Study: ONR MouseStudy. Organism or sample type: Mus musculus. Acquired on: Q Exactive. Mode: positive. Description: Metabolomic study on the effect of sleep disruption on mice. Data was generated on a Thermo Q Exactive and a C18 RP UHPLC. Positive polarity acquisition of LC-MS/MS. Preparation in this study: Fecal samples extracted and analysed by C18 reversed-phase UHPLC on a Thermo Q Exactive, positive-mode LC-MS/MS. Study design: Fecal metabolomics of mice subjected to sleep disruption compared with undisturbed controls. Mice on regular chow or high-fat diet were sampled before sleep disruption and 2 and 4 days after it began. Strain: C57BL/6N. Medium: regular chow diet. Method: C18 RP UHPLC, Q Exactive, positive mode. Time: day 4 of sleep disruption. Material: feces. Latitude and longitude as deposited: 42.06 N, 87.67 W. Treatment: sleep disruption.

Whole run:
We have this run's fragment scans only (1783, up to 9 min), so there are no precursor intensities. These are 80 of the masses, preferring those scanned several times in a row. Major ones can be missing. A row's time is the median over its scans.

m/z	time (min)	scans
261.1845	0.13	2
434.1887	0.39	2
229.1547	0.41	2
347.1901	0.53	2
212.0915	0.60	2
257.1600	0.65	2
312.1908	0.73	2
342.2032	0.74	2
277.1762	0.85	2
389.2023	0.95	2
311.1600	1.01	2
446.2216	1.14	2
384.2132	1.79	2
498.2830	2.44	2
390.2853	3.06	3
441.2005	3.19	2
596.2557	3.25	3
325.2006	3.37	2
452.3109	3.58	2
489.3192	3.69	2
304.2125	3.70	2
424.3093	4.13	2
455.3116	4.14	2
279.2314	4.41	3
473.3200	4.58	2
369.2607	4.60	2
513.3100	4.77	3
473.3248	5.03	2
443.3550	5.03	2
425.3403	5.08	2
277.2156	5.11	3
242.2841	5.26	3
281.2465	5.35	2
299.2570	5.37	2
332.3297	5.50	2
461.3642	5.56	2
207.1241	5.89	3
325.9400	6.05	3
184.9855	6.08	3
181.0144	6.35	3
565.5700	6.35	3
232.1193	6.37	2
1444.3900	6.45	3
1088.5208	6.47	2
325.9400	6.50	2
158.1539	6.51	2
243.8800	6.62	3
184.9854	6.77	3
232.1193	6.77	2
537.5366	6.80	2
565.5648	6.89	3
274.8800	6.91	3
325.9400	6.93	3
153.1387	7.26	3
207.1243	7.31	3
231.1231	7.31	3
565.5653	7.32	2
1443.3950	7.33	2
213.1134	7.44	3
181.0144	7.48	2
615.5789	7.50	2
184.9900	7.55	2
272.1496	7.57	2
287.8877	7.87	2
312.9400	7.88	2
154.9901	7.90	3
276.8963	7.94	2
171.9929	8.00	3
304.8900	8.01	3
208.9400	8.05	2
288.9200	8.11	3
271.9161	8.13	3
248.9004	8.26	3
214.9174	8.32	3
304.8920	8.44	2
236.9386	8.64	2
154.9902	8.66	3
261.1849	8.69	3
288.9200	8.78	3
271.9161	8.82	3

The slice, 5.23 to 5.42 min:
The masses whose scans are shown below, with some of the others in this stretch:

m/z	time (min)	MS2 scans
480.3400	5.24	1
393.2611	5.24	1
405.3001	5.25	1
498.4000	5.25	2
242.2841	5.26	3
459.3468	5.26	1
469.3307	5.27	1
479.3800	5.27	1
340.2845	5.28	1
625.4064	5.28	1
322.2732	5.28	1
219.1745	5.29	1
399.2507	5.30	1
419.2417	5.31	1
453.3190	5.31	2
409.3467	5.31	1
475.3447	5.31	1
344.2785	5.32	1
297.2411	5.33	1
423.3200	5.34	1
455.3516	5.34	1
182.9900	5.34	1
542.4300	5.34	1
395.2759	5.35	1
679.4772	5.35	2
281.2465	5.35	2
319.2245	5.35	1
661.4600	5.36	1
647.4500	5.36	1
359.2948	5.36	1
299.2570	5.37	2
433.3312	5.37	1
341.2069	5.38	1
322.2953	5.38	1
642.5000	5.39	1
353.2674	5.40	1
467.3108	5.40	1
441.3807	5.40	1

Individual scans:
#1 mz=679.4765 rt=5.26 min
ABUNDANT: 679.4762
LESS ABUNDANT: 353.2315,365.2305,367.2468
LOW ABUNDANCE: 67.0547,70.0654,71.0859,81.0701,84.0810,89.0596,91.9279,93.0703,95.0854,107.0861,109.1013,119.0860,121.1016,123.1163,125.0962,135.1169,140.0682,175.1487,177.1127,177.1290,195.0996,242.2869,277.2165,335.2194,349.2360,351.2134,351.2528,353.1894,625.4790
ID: Low-mass fragments fit 135.1169 C10H15+, 123.1163 C9H15+, 119.0860 C9H11+, 109.1013 C8H13+, 107.0861 C8H11+, 95.0854 C7H11+, 93.0703 C7H9+, 89.0596 C4H9O2+, 84.0810 C5H10N+, 81.0701 C6H9+, 71.0859 C5H11+, 70.0654 C4H8N+, 67.0547 C5H7+. Formula: undetermined. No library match.

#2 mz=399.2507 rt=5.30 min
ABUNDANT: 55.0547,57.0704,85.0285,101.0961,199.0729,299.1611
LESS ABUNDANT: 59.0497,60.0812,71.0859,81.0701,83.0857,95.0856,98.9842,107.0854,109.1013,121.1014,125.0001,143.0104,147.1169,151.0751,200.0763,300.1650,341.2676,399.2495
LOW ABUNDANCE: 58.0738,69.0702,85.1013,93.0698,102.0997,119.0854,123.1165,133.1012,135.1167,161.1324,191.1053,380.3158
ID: [M+H]+ of C18H39O7P, probably Tri(butoxyethyl)phosphate, CCCCOCCOP(=O)(OCCOCCCC)OCCOCCCC.
Structure candidates for C18H39O7P [M+H]+, most likely first: Tri(butoxyethyl)phosphate, CCCCOCCOP(=O)(OCCOCCCC)OCCOCCCC, p=0.84; not listed, p=0.16
Peaks: 399.2495 C18H40O7P+ (precursor); 299.1611 C12H28O6P+; 199.0729 C6H16O5P+; 161.1324 C12H17+; 151.0751 C9H11O2+; 147.1169 C11H15+; 143.0104 C2H8O5P+; 135.1167 C10H15+; 133.1012 C10H13+; 125.0001 C2H6O4P+; 119.0854 C9H11+; 109.1013 C8H13+; 107.0854 C8H11+; 101.0961 C6H13O+; 98.9842 H4O4P+; 95.0856 C7H11+; 85.1013 C6H13+; 85.0285 C4H5O2+; 83.0857 C6H11+; 81.0701 C6H9+; 71.0859 C5H11+; 69.0702 C5H9+; 59.0497 C3H7O+; 57.0704 C4H9+; 55.0547 C4H7+

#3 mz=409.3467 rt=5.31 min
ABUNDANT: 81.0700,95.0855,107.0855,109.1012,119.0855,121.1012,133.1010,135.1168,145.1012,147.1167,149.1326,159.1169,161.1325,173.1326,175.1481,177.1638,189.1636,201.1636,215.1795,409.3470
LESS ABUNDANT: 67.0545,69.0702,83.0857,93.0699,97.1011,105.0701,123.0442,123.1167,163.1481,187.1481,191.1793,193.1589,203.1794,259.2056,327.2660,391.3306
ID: Ion formula C29H45O+; adduct and structure open. This scan alone may not settle the call.
Peaks: 409.3470 C29H45O+ (precursor); 259.2056 C18H27O+; 215.1795 C16H23+; 203.1794 C15H23+; 201.1636 C15H21+; 193.1589 C13H21O+; 191.1793 C14H23+; 189.1636 C14H21+; 187.1481 C14H19+; 177.1638 C13H21+; 175.1481 C13H19+; 173.1326 C13H17+; 163.1481 C12H19+; 161.1325 C12H17+; 159.1169 C12H15+; 149.1326 C11H17+; 147.1167 C11H15+; 145.1012 C11H13+; 135.1168 C10H15+; 133.1010 C10H13+; 123.1167 C9H15+; 119.0855 C9H11+; 109.1012 C8H13+; 107.0855 C8H11+; 105.0701 C8H9+; 97.1011 C7H13+; 95.0855 C7H11+; 93.0699 C7H9+; 83.0857 C6H11+; 81.0700 C6H9+; 69.0702 C5H9+; 67.0545 C5H7+

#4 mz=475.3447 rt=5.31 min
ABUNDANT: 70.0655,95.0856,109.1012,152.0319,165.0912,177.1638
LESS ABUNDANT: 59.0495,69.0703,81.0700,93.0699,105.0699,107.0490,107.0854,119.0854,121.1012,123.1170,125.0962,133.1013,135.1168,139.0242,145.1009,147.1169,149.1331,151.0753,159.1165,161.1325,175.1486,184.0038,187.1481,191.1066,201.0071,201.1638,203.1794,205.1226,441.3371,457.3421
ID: Low-mass fragments fit 161.1325 C12H17+, 159.1165 C12H15+, 149.1331 C11H17+, 147.1169 C11H15+, 145.1009 C11H13+, 135.1168 C10H15+, 133.1013 C10H13+, 123.1170 C9H15+, 119.0854 C9H11+, 109.1012 C8H13+, 107.0854 C8H11+, 105.0699 C8H9+, 95.0856 C7H11+, 93.0699 C7H9+, 81.0700 C6H9+, 70.0655 C4H8N+, 69.0703 C5H9+, 59.0495 C3H7O+. Formula: undetermined. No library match.

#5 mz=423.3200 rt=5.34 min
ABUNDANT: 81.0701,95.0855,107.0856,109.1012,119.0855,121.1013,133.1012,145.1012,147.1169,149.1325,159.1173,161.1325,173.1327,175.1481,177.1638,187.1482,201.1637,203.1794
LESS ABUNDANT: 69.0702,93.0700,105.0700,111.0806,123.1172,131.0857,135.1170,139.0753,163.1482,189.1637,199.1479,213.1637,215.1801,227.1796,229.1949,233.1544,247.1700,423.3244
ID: Low-mass fragments fit 173.1327 C13H17+, 163.1482 C12H19+, 161.1325 C12H17+, 159.1173 C12H15+, 149.1325 C11H17+, 147.1169 C11H15+, 145.1012 C11H13+, 135.1170 C10H15+, 133.1012 C10H13+, 131.0857 C10H11+, 123.1172 C9H15+, 119.0855 C9H11+, 109.1012 C8H13+, 107.0856 C8H11+, 105.0700 C8H9+, 95.0855 C7H11+, 93.0700 C7H9+, 81.0701 C6H9+, 69.0702 C5H9+. Candidate ion formulas, none certain: C24H43N2O4+ 0.33. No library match.

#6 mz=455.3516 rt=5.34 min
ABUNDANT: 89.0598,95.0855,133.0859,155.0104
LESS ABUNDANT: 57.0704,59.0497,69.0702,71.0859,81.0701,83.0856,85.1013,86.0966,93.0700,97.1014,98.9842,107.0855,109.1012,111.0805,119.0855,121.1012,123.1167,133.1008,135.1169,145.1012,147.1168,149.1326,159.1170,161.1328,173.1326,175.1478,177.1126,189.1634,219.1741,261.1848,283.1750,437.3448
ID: Low-mass fragments fit 173.1326 C13H17+, 161.1328 C12H17+, 159.1170 C12H15+, 149.1326 C11H17+, 147.1168 C11H15+, 145.1012 C11H13+, 135.1169 C10H15+, 133.1008 C10H13+, 123.1167 C9H15+, 119.0855 C9H11+, 109.1012 C8H13+, 107.0855 C8H11+, 97.1014 C7H13+, 95.0855 C7H11+, 93.0700 C7H9+, 89.0598 C4H9O2+, 86.0966 C5H12N+, 85.1013 C6H13+, 83.0856 C6H11+, 81.0701 C6H9+, 71.0859 C5H11+, 69.0702 C5H9+, 59.0497 C3H7O+, 57.0704 C4H9+. Formula: undetermined. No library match.

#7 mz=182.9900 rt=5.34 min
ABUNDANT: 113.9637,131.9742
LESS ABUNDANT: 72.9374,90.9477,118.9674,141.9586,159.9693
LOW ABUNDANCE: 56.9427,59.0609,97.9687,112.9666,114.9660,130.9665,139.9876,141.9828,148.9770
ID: Reads as inorganic or metal-containing ion.

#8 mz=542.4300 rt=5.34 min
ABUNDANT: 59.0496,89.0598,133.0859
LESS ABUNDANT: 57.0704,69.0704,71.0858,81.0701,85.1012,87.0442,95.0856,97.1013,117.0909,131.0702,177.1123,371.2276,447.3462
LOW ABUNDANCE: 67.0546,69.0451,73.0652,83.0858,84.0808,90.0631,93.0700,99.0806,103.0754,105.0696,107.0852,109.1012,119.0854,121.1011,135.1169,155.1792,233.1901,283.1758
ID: [M+NH4]+ of C27H56O9; a weak lead is CCCCCCCCCCCOCCOCCOCCOCCOCCOCCOCCOCCO or something close to it. This scan alone may not settle the call.
Structure candidates for C27H56O9 [M+NH4]+, most likely first: CCCCCCCCCCCOCCOCCOCCOCCOCCOCCOCCOCCO, p=0.34; not listed, p=0.66
Peaks: 371.2276 C16H35O9+; 233.1901 C16H25O+; 177.1123 C8H17O4+; 155.1792 C11H23+; 135.1169 C10H15+; 133.0859 C6H13O3+; 131.0702 C6H11O3+; 119.0854 C9H11+; 117.0909 C6H13O2+; 107.0852 C8H11+; 97.1013 C7H13+; 95.0856 C7H11+; 93.0700 C7H9+; 89.0598 C4H9O2+; 87.0442 C4H7O2+; 85.1012 C6H13+; 81.0701 C6H9+; 73.0652 C4H9O+; 71.0858 C5H11+; 69.0704 C5H9+; 59.0496 C3H7O+; 57.0704 C4H9+

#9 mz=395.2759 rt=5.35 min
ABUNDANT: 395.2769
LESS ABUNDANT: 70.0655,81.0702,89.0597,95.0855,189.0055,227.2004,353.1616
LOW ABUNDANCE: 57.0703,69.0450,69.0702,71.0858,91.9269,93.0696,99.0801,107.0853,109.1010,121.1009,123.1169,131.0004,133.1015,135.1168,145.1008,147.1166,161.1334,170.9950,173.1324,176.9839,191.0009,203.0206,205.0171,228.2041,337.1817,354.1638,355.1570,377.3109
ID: Low-mass fragments fit 173.1324 C13H17+, 161.1334 C12H17+, 147.1166 C11H15+, 145.1008 C11H13+, 135.1168 C10H15+, 133.1015 C10H13+, 123.1169 C9H15+, 109.1010 C8H13+, 107.0853 C8H11+, 95.0855 C7H11+, 93.0696 C7H9+, 89.0597 C4H9O2+, 81.0702 C6H9+, 71.0858 C5H11+, 70.0655 C4H8N+, 69.0702 C5H9+, 69.0450 C3H5N2+, 57.0703 C4H9+. Candidate ion formulas, none certain: C18H39N2O7+ 0.13. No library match.

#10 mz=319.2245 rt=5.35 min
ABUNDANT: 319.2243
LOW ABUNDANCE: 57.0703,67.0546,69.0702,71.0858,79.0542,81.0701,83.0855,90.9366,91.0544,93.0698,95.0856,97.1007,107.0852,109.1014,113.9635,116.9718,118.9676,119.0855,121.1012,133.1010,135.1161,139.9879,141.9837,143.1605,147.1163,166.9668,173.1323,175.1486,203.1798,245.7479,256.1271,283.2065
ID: Tentative composition C20H31O3+. This scan alone may not settle the call.
Peaks: 319.2243 C20H31O3+ (precursor); 283.2065 C20H27O+ loss of 2 H2O; 203.1798 C15H23+; 175.1486 C13H19+; 173.1323 C13H17+; 147.1163 C11H15+; 135.1161 C10H15+; 133.1010 C10H13+; 119.0855 C9H11+; 109.1014 C8H13+; 107.0852 C8H11+; 97.1007 C7H13+; 95.0856 C7H11+; 93.0698 C7H9+; 91.0544 C7H7+; 83.0855 C6H11+; 81.0701 C6H9+; 79.0542 C6H7+; 71.0858 C5H11+; 69.0702 C5H9+; 67.0546 C5H7+; 57.0703 C4H9+

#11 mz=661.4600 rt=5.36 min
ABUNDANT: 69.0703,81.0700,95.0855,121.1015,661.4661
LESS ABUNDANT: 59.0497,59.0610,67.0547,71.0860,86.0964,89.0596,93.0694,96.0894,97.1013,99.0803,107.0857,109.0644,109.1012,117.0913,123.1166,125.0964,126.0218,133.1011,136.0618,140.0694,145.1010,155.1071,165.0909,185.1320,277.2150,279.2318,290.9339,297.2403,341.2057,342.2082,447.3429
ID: Low-mass fragments fit 155.1071 C9H15O2+, 145.1010 C11H13+, 133.1011 C10H13+, 123.1166 C9H15+, 109.1012 C8H13+, 107.0857 C8H11+, 97.1013 C7H13+, 95.0855 C7H11+, 93.0694 C7H9+, 89.0596 C4H9O2+, 86.0964 C5H12N+, 81.0700 C6H9+, 71.0860 C5H11+, 69.0703 C5H9+, 67.0547 C5H7+, 59.0610 C2H7N2+, 59.0497 C3H7O+. Formula: undetermined. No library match.

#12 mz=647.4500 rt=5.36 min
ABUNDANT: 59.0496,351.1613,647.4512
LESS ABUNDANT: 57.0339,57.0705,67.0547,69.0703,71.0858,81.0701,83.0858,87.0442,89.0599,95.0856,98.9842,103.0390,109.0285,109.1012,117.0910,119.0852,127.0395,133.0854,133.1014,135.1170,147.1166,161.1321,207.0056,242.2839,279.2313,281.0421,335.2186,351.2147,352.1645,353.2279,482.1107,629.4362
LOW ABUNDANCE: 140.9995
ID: Tentative composition C36H64NaO8+. This scan alone may not settle the call.
Peaks: 647.4512 C36H64NaO8+ (precursor); 629.4362 C36H62NaO7+ loss of H2O; 335.2186 C18H32NaO4+; 161.1321 C12H17+; 147.1166 C11H15+; 135.1170 C10H15+; 133.1014 C10H13+; 127.0395 C6H7O3+; 119.0852 C9H11+; 117.0910 C6H13O2+; 109.1012 C8H13+; 109.0285 C6H5O2+; 103.0390 C4H7O3+; 95.0856 C7H11+; 87.0442 C4H7O2+; 83.0858 C6H11+; 81.0701 C6H9+; 71.0858 C5H11+; 69.0703 C5H9+; 67.0547 C5H7+; 59.0496 C3H7O+; 57.0705 C4H9+; 57.0339 C3H5O+

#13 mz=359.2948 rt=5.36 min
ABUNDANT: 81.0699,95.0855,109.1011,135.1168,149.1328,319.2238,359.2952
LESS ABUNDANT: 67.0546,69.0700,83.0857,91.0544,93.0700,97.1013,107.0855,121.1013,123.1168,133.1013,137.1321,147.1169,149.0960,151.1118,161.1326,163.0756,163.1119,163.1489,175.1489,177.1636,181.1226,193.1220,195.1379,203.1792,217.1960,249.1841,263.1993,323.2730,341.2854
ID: [M+H-H2O]+ of C24H40O3; best candidate, uncertain: Lithocholic acid, CC(CCC(=O)O)C1CCC2C3CCC4CC(O)CCC4(C)C3CCC12C.
Structure candidates for C24H40O3 [M+H-H2O]+, most likely first: Lithocholic acid, CC(CCC(=O)O)C1CCC2C3CCC4CC(O)CCC4(C)C3CCC12C, p=0.59; CC(CCC(=O)O)C1CCC2C3CCC4CCCC(O)C4(C)C3CCC12C, p=0.04; 7alpha-Hydroxy-5beta-cholan-24-oic Acid, CC(CCC(=O)O)C1CCC2C3C(O)CC4CCCCC4(C)C3CCC12C, p=0.03; not listed, p=0.34
Peaks: 359.2952 C24H39O2+ (precursor); 341.2854 C24H37O+ loss of H2O; 323.2730 C24H35+ loss of 2 H2O; 263.1993 C17H27O2+ loss of C7H12; 249.1841 C16H25O2+; 217.1960 C16H25+; 203.1792 C15H23+; 195.1379 C12H19O2+; 193.1220 C12H17O2+; 181.1226 C11H17O2+; 177.1636 C13H21+; 175.1489 C13H19+; 163.1489 C12H19+; 163.1119 C11H15O+; 163.0756 C10H11O2+; 161.1326 C12H17+; 151.1118 C10H15O+; 149.1328 C11H17+; 149.0960 C10H13O+; 147.1169 C11H15+; 137.1321 C10H17+; 135.1168 C10H15+; 133.1013 C10H13+; 123.1168 C9H15+; 109.1011 C8H13+; 107.0855 C8H11+; 97.1013 C7H13+; 95.0855 C7H11+; 93.0700 C7H9+; 91.0544 C7H7+; 83.0857 C6H11+; 81.0699 C6H9+; 69.0700 C5H9+; 67.0546 C5H7+

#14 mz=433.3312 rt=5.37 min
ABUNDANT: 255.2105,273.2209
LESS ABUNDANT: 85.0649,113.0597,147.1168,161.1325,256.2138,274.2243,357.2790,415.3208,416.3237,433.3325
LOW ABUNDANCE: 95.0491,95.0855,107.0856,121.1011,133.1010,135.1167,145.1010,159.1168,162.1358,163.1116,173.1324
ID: [M+H]+ of C27H44O4; a weak lead is Barbourgenin, CC1C2C(CC3C4CCC5CC(O)CCC5(C)C4CCC32C)OC12CCC(CO)CO2 or something close to it.
Peaks: 433.3325 C27H45O4+ (precursor); 415.3208 C27H43O3+ loss of H2O; 357.2790 C24H37O2+ loss of C3H8O2; 273.2209 C19H29O+; 255.2105 C19H27+; 161.1325 C12H17+; 159.1168 C12H15+; 147.1168 C11H15+; 113.0597 C6H9O2+; 85.0649 C5H9O+

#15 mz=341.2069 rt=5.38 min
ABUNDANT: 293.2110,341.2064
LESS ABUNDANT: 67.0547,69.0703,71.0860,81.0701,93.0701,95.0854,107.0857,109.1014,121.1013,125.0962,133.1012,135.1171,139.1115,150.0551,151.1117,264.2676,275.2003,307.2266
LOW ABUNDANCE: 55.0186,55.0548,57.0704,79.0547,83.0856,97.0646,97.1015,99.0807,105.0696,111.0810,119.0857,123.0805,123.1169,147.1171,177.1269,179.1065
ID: Low-mass fragments fit 147.1171 C11H15+, 135.1171 C10H15+, 133.1012 C10H13+, 123.1169 C9H15+, 119.0857 C9H11+, 111.0810 C7H11O+, 109.1014 C8H13+, 107.0857 C8H11+, 105.0696 C8H9+, 97.1015 C7H13+, 95.0854 C7H11+, 93.0701 C7H9+, 83.0856 C6H11+, 81.0701 C6H9+, 79.0547 C6H7+, 71.0860 C5H11+, 69.0703 C5H9+, 67.0547 C5H7+, 57.0704 C4H9+, 55.0548 C4H7+, 55.0186 C3H3O+. Formula: undetermined. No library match.

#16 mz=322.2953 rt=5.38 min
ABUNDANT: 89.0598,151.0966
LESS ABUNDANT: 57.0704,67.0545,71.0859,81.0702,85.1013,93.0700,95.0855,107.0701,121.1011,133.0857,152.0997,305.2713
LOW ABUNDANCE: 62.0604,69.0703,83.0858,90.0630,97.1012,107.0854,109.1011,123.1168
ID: Likely 2-[2-(2-undecoxyethoxy)ethoxy]ethanol, CCCCCCCCCCCOCCOCCOCCO or a close isomer (C17H36O4, [M+NH4]+).
Peaks: 151.0966 C6H15O4+; 107.0854 C8H11+; 107.0701 C4H11O3+; 97.1012 C7H13+; 95.0855 C7H11+; 93.0700 C7H9+; 85.1013 C6H13+; 83.0858 C6H11+; 81.0702 C6H9+; 71.0859 C5H11+; 69.0703 C5H9+; 67.0545 C5H7+; 57.0704 C4H9+

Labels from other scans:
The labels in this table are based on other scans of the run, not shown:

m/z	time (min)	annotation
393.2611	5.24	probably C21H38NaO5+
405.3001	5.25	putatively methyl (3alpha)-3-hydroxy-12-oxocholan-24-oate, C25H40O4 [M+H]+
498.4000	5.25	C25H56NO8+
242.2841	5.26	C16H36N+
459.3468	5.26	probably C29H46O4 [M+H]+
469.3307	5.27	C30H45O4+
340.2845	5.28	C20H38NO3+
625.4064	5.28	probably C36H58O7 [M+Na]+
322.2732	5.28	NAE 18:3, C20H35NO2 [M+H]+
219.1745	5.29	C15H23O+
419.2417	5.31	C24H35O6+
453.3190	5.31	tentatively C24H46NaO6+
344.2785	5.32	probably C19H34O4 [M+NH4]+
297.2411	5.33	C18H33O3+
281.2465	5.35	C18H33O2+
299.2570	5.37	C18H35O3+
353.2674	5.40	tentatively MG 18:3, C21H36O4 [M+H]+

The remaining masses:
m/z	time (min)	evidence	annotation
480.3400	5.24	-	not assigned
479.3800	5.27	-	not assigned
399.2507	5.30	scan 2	likely Tri(butoxyethyl)phosphate, C18H39O7P [M+H]+, usually a lab contaminant
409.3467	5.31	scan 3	probably C29H45O+
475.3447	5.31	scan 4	not assigned
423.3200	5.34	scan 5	not assigned
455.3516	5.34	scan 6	not assigned
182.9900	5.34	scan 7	probably an inorganic or metal-containing ion
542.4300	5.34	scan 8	tentatively CCCCCCCCCCCOCCOCCOCCOCCOCCOCCOCCOCCO or an isomer, C27H56O9 [M+NH4]+, usually a lab contaminant
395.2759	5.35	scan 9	not assigned
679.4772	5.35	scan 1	not assigned
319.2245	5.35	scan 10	tentatively C20H31O3+
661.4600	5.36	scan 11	not assigned
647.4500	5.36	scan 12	tentatively C36H64NaO8+
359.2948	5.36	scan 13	tentatively Lithocholic acid, C24H40O3 [M+H-H2O]+
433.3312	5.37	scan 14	tentatively Barbourgenin or an isomer, C27H44O4 [M+H]+
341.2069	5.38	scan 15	not assigned
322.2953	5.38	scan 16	likely 2-[2-(2-undecoxyethoxy)ethoxy]ethanol or an isomer, C17H36O4 [M+NH4]+, usually a lab contaminant
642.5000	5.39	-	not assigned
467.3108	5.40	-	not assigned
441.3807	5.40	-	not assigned